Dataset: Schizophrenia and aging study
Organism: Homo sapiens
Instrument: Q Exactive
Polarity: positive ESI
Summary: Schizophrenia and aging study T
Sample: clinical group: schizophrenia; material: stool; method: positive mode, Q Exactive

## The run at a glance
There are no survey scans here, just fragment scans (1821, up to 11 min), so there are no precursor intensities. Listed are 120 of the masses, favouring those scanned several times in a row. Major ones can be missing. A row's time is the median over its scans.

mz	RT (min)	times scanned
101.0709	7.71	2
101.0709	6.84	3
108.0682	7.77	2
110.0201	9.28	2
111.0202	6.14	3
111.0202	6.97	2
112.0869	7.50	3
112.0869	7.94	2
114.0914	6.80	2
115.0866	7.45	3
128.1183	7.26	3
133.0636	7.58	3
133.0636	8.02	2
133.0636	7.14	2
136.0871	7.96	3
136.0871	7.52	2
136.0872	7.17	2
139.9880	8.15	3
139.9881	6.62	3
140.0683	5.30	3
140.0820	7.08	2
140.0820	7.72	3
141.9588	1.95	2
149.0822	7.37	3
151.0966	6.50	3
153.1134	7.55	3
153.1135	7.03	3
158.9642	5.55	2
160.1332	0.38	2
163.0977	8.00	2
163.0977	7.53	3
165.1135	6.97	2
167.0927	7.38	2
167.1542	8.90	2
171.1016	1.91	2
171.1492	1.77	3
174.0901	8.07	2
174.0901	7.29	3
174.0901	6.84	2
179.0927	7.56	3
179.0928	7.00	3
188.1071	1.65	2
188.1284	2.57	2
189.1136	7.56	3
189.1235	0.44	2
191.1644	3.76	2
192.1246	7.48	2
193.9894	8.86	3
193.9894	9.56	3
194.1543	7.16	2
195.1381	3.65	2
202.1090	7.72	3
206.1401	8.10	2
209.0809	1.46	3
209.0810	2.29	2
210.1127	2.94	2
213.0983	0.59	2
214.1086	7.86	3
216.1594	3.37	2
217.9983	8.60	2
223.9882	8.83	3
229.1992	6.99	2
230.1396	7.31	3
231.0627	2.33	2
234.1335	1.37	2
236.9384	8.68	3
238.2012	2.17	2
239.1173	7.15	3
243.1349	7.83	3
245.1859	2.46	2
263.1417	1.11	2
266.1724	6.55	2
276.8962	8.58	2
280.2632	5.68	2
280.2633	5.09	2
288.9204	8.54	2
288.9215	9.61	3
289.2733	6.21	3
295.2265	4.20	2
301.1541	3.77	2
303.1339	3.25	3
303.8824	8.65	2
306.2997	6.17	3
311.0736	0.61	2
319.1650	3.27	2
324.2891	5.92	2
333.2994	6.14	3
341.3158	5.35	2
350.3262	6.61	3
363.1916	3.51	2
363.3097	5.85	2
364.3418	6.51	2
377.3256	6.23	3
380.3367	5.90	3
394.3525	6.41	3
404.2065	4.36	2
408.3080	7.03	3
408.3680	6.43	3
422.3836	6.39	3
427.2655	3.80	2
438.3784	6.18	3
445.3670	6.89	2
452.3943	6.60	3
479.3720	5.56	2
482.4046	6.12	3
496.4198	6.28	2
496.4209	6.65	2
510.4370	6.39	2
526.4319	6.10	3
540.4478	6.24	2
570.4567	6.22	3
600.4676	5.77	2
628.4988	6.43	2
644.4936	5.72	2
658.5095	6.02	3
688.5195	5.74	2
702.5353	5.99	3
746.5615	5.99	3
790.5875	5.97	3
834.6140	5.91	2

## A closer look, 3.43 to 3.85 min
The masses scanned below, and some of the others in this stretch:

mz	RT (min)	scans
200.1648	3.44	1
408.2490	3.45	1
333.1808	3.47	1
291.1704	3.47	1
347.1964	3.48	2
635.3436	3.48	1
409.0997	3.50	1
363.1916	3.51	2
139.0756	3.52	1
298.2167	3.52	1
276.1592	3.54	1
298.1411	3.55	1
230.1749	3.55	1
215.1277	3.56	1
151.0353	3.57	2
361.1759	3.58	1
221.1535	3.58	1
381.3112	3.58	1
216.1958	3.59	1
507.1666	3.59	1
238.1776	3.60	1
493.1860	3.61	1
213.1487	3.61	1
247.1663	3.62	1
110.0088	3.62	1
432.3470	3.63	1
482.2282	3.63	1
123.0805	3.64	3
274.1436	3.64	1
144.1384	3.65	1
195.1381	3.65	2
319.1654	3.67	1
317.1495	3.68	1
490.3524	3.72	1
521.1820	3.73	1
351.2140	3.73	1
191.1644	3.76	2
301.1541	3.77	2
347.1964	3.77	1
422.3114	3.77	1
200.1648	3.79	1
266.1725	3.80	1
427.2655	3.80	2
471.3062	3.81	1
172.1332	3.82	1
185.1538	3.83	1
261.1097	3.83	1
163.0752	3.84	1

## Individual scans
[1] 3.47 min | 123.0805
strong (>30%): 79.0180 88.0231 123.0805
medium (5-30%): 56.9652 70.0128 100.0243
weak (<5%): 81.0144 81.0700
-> The ion is C8H11O+. May be an in-source fragment.
Peak assignments:
  79.0180: C5H3O+ (loss of C3H8)
  123.0805: C8H11O+ precursor

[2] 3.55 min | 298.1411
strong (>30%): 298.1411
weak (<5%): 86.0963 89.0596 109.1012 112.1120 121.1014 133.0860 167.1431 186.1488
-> Tentative composition C16H21NNaO3+.
Peak assignments:
  86.0963: C5H12N+
  109.1012: C8H13+
  112.1120: C7H14N+
  121.1014: C9H13+
  167.1431: C11H19O+
  298.1411: C16H21NNaO3+ precursor
Possible structures for C16H21NO3 [M+Na]+ (probability):
  0.47 rolipram, COc1ccc(C2CNC(=O)C2)cc1OC1CCCC1
  0.53 other

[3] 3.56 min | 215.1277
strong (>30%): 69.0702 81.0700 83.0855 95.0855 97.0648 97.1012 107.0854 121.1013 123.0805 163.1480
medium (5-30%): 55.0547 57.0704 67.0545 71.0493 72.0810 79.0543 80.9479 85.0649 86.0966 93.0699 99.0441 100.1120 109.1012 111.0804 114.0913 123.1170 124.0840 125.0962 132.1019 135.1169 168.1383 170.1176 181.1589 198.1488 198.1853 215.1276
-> Neutral losses: C5H8O4 to 83.0855, C6H10O4 to 69.0702. Small ions: 170.1176 C9H16NO2+, 135.1169 C10H15+, 125.0962 C8H13O+, 123.1170 C9H15+, 123.0805 C8H11O+, 121.1013 C9H13+, 111.0804 C7H11O+, 109.1012 C8H13+, 107.0854 C8H11+, 99.0441 C5H7O2+, 97.1012 C7H13+, 97.0648 C6H9O+, 95.0855 C7H11+, 93.0699 C7H9+, 86.0966 C5H12N+, 85.0649 C5H9O+, 83.0855 C6H11+, 81.0700 C6H9+, 79.0543 C6H7+, 72.0810 C4H10N+, 71.0493 C4H7O+, 69.0702 C5H9+, 67.0545 C5H7+, 57.0704 C4H9+, 55.0547 C4H7+. No confident formula. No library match.

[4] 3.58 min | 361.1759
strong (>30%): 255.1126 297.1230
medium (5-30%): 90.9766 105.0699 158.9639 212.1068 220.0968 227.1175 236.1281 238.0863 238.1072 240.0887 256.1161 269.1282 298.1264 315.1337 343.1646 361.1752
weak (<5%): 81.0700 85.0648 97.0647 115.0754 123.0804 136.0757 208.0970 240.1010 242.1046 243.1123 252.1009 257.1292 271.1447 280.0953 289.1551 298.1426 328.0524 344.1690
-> Neutral losses: C2H6O to 315.1337. Tentative formulas, best first: C19H25N2O5+, score 0.86. If right, neutral C19H24N2O5, [M+H]+. If C19H25N2O5+: fragments: 343.1646 C19H23N2O4+, 315.1337 C17H19N2O4+, 297.1230 C17H17N2O3+, 271.1447 C16H19N2O2+, 269.1282 C16H17N2O2+, 257.1292 C15H17N2O2+, 255.1126 C15H15N2O2+, 238.1072 C12H16NO4+, 236.1281 C13H18NO3+, 227.1175 C14H15N2O+, 220.0968 C12H14NO3+, 212.1068 C14H14NO+, 105.0699 C8H9+, 97.0647 C6H9O+, 85.0648 C5H9O+, 81.0700 C6H9+. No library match.

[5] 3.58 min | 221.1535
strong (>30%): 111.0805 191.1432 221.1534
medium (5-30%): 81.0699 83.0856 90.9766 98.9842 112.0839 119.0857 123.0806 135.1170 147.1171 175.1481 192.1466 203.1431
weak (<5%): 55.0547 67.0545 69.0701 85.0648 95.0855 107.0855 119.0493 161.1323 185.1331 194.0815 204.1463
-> The ion is C14H21O2+.
Peak assignments:
  69.0701: C5H9+
  81.0699: C6H9+
  83.0856: C6H11+
  95.0855: C7H11+
  111.0805: C7H11O+
  119.0857: C9H11+
  123.0806: C8H11O+ (loss of C6H10O)
  135.1170: C10H15+ (loss of C4H6O2)
  147.1171: C11H15+ (loss of C3H6O2)
  175.1481: C13H19+ (loss of CH2O2)
  185.1331: C14H17+ (loss of 2 H2O)
  191.1432: C13H19O+ (loss of CH2O)
  203.1431: C14H19O+ (loss of H2O)
  221.1534: C14H21O2+ precursor

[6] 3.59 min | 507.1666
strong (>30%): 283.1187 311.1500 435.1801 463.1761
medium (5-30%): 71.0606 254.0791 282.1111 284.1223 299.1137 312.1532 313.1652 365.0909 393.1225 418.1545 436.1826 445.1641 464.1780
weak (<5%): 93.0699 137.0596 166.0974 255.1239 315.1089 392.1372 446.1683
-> Ion C21H27N6O7S+, likely [M+H]+ of C21H26N6O7S; structure open.
Peak assignments:
  71.0606: C3H7N2+
  365.0909: C15H17N4O5S+
  393.1225: C17H21N4O5S+
  418.1545: C19H24N5O4S+ (loss of C2H3NO3)
  435.1801: C19H27N6O4S+ (loss of C2O3)
  445.1641: C20H25N6O4S+ (loss of CH2O3)
  463.1761: C20H27N6O5S+ (loss of CO2)
Possible structures for C21H26N6O7S [M+H]+ (probability):
  0.15 CCCc1nn(C)c2c(=O)[nH]c(-c3cc(S(=O)(=O)NCCNC(=O)C(=O)O)ccc3OCC)nc12 (in silico)
  0.04 CCCc1nc(C)c2c(=O)[nH]c(-c3cc(S(=O)(=O)NCCNC(=O)C(=O)O)ccc3OCC)nn12
  0.81 other

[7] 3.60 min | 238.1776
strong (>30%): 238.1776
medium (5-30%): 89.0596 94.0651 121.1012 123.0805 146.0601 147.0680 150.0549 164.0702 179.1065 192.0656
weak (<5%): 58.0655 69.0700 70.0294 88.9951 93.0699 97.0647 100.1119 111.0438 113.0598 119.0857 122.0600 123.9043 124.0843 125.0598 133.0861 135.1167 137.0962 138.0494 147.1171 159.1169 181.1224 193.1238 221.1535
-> The ion is C12H25NNaO2+. This ion alone may not settle the call.

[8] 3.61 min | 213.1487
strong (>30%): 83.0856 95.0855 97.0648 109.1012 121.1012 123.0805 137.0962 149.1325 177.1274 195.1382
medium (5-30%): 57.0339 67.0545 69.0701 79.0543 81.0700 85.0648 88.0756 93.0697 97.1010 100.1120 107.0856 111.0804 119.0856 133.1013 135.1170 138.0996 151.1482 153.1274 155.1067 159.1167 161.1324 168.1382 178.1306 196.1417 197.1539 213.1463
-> Ion C12H21O3+, likely [M+H]+ of C12H20O3; structure open.
Peak assignments:
  57.0339: C3H5O+
  67.0545: C5H7+
  69.0701: C5H9+
  79.0543: C6H7+
  81.0700: C6H9+
  83.0856: C6H11+
  85.0648: C5H9O+
  93.0697: C7H9+
  95.0855: C7H11+
  97.0648: C6H9O+
  97.1010: C7H13+
  107.0856: C8H11+
  109.1012: C8H13+
  111.0804: C7H11O+
  119.0856: C9H11+
  121.1012: C9H13+ (loss of C3H8O3)
  123.0805: C8H11O+ (loss of C4H10O2)
  133.1013: C10H13+
  135.1170: C10H15+ (loss of C2H6O3)
  137.0962: C9H13O+ (loss of C3H8O2)
  149.1325: C11H17+ (loss of CH2O2 + H2O)
  151.1482: C11H19+ (loss of CH2O3)
  153.1274: C10H17O+ (loss of C2H4O2)
  155.1067: C9H15O2+ (loss of C3H6O)
  159.1167: C12H15+ (loss of 3 H2O)
  177.1274: C12H17O+ (loss of 2 H2O)
  195.1382: C12H19O2+ (loss of H2O)
  213.1463: C12H21O3+ precursor

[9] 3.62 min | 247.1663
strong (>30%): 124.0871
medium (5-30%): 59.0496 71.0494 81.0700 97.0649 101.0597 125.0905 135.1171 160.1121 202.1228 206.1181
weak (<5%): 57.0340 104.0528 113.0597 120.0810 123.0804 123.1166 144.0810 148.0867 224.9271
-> Tentative composition C12H19N6+. This scan alone may not settle the call.
Peak assignments:
  81.0700: C6H9+
  124.0871: C6H10N3+

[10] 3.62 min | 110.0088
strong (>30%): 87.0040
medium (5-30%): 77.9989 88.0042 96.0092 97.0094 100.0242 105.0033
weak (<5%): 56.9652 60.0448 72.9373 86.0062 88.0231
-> Reads as magnesium adduct ion (MgC3H4NO2+).

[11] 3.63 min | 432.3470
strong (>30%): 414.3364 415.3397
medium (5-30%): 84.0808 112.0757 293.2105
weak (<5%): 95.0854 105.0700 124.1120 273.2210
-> [M+H]+ of C27H45NO3; a weak lead is CC1CNC2C(C)C3C(CC4C5CCC6CC(O)CCC6(C)C5CCC43C)OC2(O)C1 or something close to it.
Peak assignments:
  84.0808: C5H10N+
  105.0700: C8H9+
  112.0757: C6H10NO+
  293.2105: C18H29O3+
  414.3364: C27H44NO2+ (loss of H2O)
Possible structures for C27H45NO3 [M+H]+ (probability):
  0.35 CC1CNC2C(C)C3C(CC4C5CCC6CC(O)CCC6(C)C5CCC43C)OC2(O)C1
  0.06 CC1CNC2(CC1O)OC1CC3C4CCC5CC(O)CCC5(C)C4CCC3(C)C1C2C
  0.03 Peimine, CC1CCC2N(C1)CC1C3CC4C(CC(O)C5CC(O)CCC54C)C3CCC1C2(C)O
  0.56 other

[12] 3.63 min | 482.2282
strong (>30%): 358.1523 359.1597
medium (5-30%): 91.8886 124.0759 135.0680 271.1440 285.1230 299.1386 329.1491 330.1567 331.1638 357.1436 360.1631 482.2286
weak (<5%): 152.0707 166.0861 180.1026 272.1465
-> Ion C26H32N3O6+, likely [M+H]+ of C26H31N3O6; structure open. Likely class: Tetrapyrroles and derivatives.
Peak assignments:
  124.0759: C7H10NO+
  152.0707: C8H10NO2+
  166.0861: C9H12NO2+
  271.1440: C16H19N2O2+
  285.1230: C16H17N2O3+
  299.1386: C17H19N2O3+
  329.1491: C18H21N2O4+
  330.1567: C18H22N2O4+•
  357.1436: C19H21N2O5+
  358.1523: C19H22N2O5+•
  359.1597: C19H23N2O5+
  482.2286: C26H32N3O6+ precursor

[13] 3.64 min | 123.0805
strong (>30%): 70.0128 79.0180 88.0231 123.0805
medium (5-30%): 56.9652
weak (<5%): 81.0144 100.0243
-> Ion C8H11O+, likely [M+H]+ of C8H10O; structure open.
Peak assignments:
  79.0180: C5H3O+ (loss of C3H8)
  123.0805: C8H11O+ precursor

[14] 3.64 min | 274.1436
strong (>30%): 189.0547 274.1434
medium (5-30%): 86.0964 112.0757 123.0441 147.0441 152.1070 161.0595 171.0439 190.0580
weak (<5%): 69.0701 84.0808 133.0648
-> Tentatively O=C(C=CC=Cc1ccc(O)c(O)c1)N1CCCCC1 (C16H19NO3, [M+H]+). Likely class: Piperidines.
Peak assignments:
  69.0701: C5H9+
  84.0808: C5H10N+
  86.0964: C5H12N+
  112.0757: C6H10NO+
  123.0441: C7H7O2+
  147.0441: C9H7O2+
  152.1070: C9H14NO+
  161.0595: C10H9O2+
  171.0439: C11H7O2+
  189.0547: C11H9O3+ (loss of C5H11N)
  274.1434: C16H20NO3+ precursor
Possible structures for C16H19NO3 [M+H]+ (probability):
  0.66 O=C(C=CC=Cc1ccc(O)c(O)c1)N1CCCCC1
  0.34 other

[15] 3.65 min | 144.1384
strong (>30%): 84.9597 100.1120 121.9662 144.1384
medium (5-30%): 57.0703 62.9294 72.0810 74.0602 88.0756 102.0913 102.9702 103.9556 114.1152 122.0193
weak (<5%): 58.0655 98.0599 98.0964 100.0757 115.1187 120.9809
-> Ion C8H18NO+, likely [M+H]+ of C8H17NO; structure open. Some main peaks are unassigned, so the spectrum may be mixed.

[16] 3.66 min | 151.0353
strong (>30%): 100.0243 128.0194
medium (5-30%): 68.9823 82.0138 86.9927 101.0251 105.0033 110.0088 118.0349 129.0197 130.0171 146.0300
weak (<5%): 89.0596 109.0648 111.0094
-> Reads as magnesium adduct ion (MgC5H7N2O2+).

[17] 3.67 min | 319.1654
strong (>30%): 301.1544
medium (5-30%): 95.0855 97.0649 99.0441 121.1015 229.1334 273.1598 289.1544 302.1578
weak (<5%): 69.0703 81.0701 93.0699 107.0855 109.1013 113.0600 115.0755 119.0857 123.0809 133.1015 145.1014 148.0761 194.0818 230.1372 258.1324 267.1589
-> Ion C17H23N2O4+, likely [M+H]+ of C17H22N2O4; structure open.
Peak assignments:
  81.0701: C6H9+
  95.0855: C7H11+
  97.0649: C6H9O+
  99.0441: C5H7O2+
  113.0600: C6H9O2+
  119.0857: C9H11+
  121.1015: C9H13+
  133.1015: C10H13+
  148.0761: C9H10NO+
  229.1334: C14H17N2O+ (loss of C3H6O3)
  273.1598: C16H21N2O2+ (loss of CH2O2)
  289.1544: C16H21N2O3+ (loss of CH2O)
  301.1544: C17H21N2O3+ (loss of H2O)

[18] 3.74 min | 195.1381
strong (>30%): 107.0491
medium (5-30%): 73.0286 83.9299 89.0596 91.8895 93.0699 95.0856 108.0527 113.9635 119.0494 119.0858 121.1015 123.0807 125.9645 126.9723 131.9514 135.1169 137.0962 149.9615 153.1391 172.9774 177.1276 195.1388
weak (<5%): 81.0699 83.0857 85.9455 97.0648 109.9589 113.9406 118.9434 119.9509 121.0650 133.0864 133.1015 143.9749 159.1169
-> Elutes with scan 8, and the two masses fit one molecule, C12H20O3, as [M+H]+ there and [M+H-H2O]+ here. So this ion is probably C12H19O2+.
Peak assignments:
  73.0286: C3H5O2+
  81.0699: C6H9+
  83.0857: C6H11+
  93.0699: C7H9+
  95.0856: C7H11+
  107.0491: C7H7O+ (loss of C5H12O)
  119.0858: C9H11+ (loss of C3H8O2)
  121.0650: C8H9O+ (loss of C4H10O)
  121.1015: C9H13+ (loss of C3H6O2)
  123.0807: C8H11O+ (loss of C4H8O)
  135.1169: C10H15+ (loss of C2H4O2)
  137.0962: C9H13O+ (loss of C3H6O)
  159.1169: C12H15+ (loss of 2 H2O)
  177.1276: C12H17O+ (loss of H2O)
  195.1388: C12H19O2+ precursor
Possible structures for C12H18O2 [M+H]+ (probability):
  0.31 C=C(C)C1CC=C(C)C(OC(C)=O)C1
  0.03 4-(5-methoxypentyl)phenol, COCCCCCc1ccc(O)cc1
  0.66 other

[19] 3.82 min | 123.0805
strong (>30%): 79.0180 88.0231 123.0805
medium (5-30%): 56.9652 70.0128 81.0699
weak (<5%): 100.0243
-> Ion C8H11O+, likely [M+H]+ of C8H10O; structure open.
Peak assignments:
  79.0180: C5H3O+ (loss of C3H8)
  81.0699: C6H9+ (loss of C2H2O)
  123.0805: C8H11O+ precursor

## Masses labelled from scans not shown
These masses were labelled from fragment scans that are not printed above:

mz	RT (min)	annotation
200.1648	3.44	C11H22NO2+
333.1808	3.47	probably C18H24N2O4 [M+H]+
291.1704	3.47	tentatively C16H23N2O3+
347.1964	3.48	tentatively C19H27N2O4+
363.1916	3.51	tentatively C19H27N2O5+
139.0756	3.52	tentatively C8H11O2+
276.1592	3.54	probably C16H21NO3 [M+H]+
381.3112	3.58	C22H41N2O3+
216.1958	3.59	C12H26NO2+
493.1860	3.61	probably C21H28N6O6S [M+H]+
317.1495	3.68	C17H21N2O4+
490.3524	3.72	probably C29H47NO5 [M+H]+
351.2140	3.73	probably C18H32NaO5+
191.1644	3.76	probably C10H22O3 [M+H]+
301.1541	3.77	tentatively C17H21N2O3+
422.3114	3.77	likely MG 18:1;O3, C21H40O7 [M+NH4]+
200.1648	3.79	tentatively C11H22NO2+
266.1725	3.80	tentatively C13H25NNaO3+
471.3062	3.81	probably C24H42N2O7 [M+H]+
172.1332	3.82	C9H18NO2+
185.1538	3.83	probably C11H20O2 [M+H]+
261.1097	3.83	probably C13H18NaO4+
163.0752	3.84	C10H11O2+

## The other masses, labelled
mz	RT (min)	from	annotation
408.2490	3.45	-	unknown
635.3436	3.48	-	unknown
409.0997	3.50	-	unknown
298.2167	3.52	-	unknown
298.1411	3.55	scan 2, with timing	probably [M+Na]+ of the molecule that gives 276.1592 (C16H21NO3)
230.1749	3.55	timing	probably [M+NH4]+ of the molecule that gives 213.1487 (C12H20O3)
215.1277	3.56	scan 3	unknown
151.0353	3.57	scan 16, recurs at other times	probably a magnesium adduct ion (perhaps background, or a peak's tail)
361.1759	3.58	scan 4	unknown
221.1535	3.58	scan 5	C14H21O2+
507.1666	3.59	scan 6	probably C21H26N6O7S [M+H]+
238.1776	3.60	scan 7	probably C12H25NNaO2+
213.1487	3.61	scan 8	probably C12H20O3 [M+H]+
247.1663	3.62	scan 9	tentatively C12H19N6+
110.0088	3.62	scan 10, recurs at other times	probably a magnesium adduct ion (perhaps background, or a peak's tail)
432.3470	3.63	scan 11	tentatively CC1CNC2C(C)C3C(CC4C5CCC6CC(O)CCC6(C)C5CCC43C)OC2(O)C1 or an isomer, C27H45NO3 [M+H]+
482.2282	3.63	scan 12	probably C26H31N3O6 [M+H]+
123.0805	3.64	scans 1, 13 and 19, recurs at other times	probably C8H10O [M+H]+ (perhaps background, or a peak's tail)
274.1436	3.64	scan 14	tentatively O=C(C=CC=Cc1ccc(O)c(O)c1)N1CCCCC1, C16H19NO3 [M+H]+
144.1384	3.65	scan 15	probably C8H17NO [M+H]+ (the spectrum may be mixed)
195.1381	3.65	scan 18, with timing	probably [M+H-H2O]+ of the molecule that gives 213.1487 (C12H20O3)
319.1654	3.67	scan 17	probably C17H22N2O4 [M+H]+
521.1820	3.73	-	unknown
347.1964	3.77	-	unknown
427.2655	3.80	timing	probably [M+Na]+ of the molecule that gives 422.3114 (likely MG 18:1;O3)

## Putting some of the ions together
- At 3.54 min, 2 masses probably come from one molecule, C16H21NO3: 276.1592 [M+H]+ and 298.1411 [M+Na]+.
- At 3.61 min, 3 masses probably come from one molecule, C12H20O3: 213.1487 [M+H]+, 230.1749 [M+NH4]+ and 195.1381 [M+H-H2O]+.
- At 3.77 min, 2 masses probably come from one molecule, likely MG 18:1;O3 (C21H40O7): 422.3114 [M+NH4]+ and 427.2655 [M+Na]+.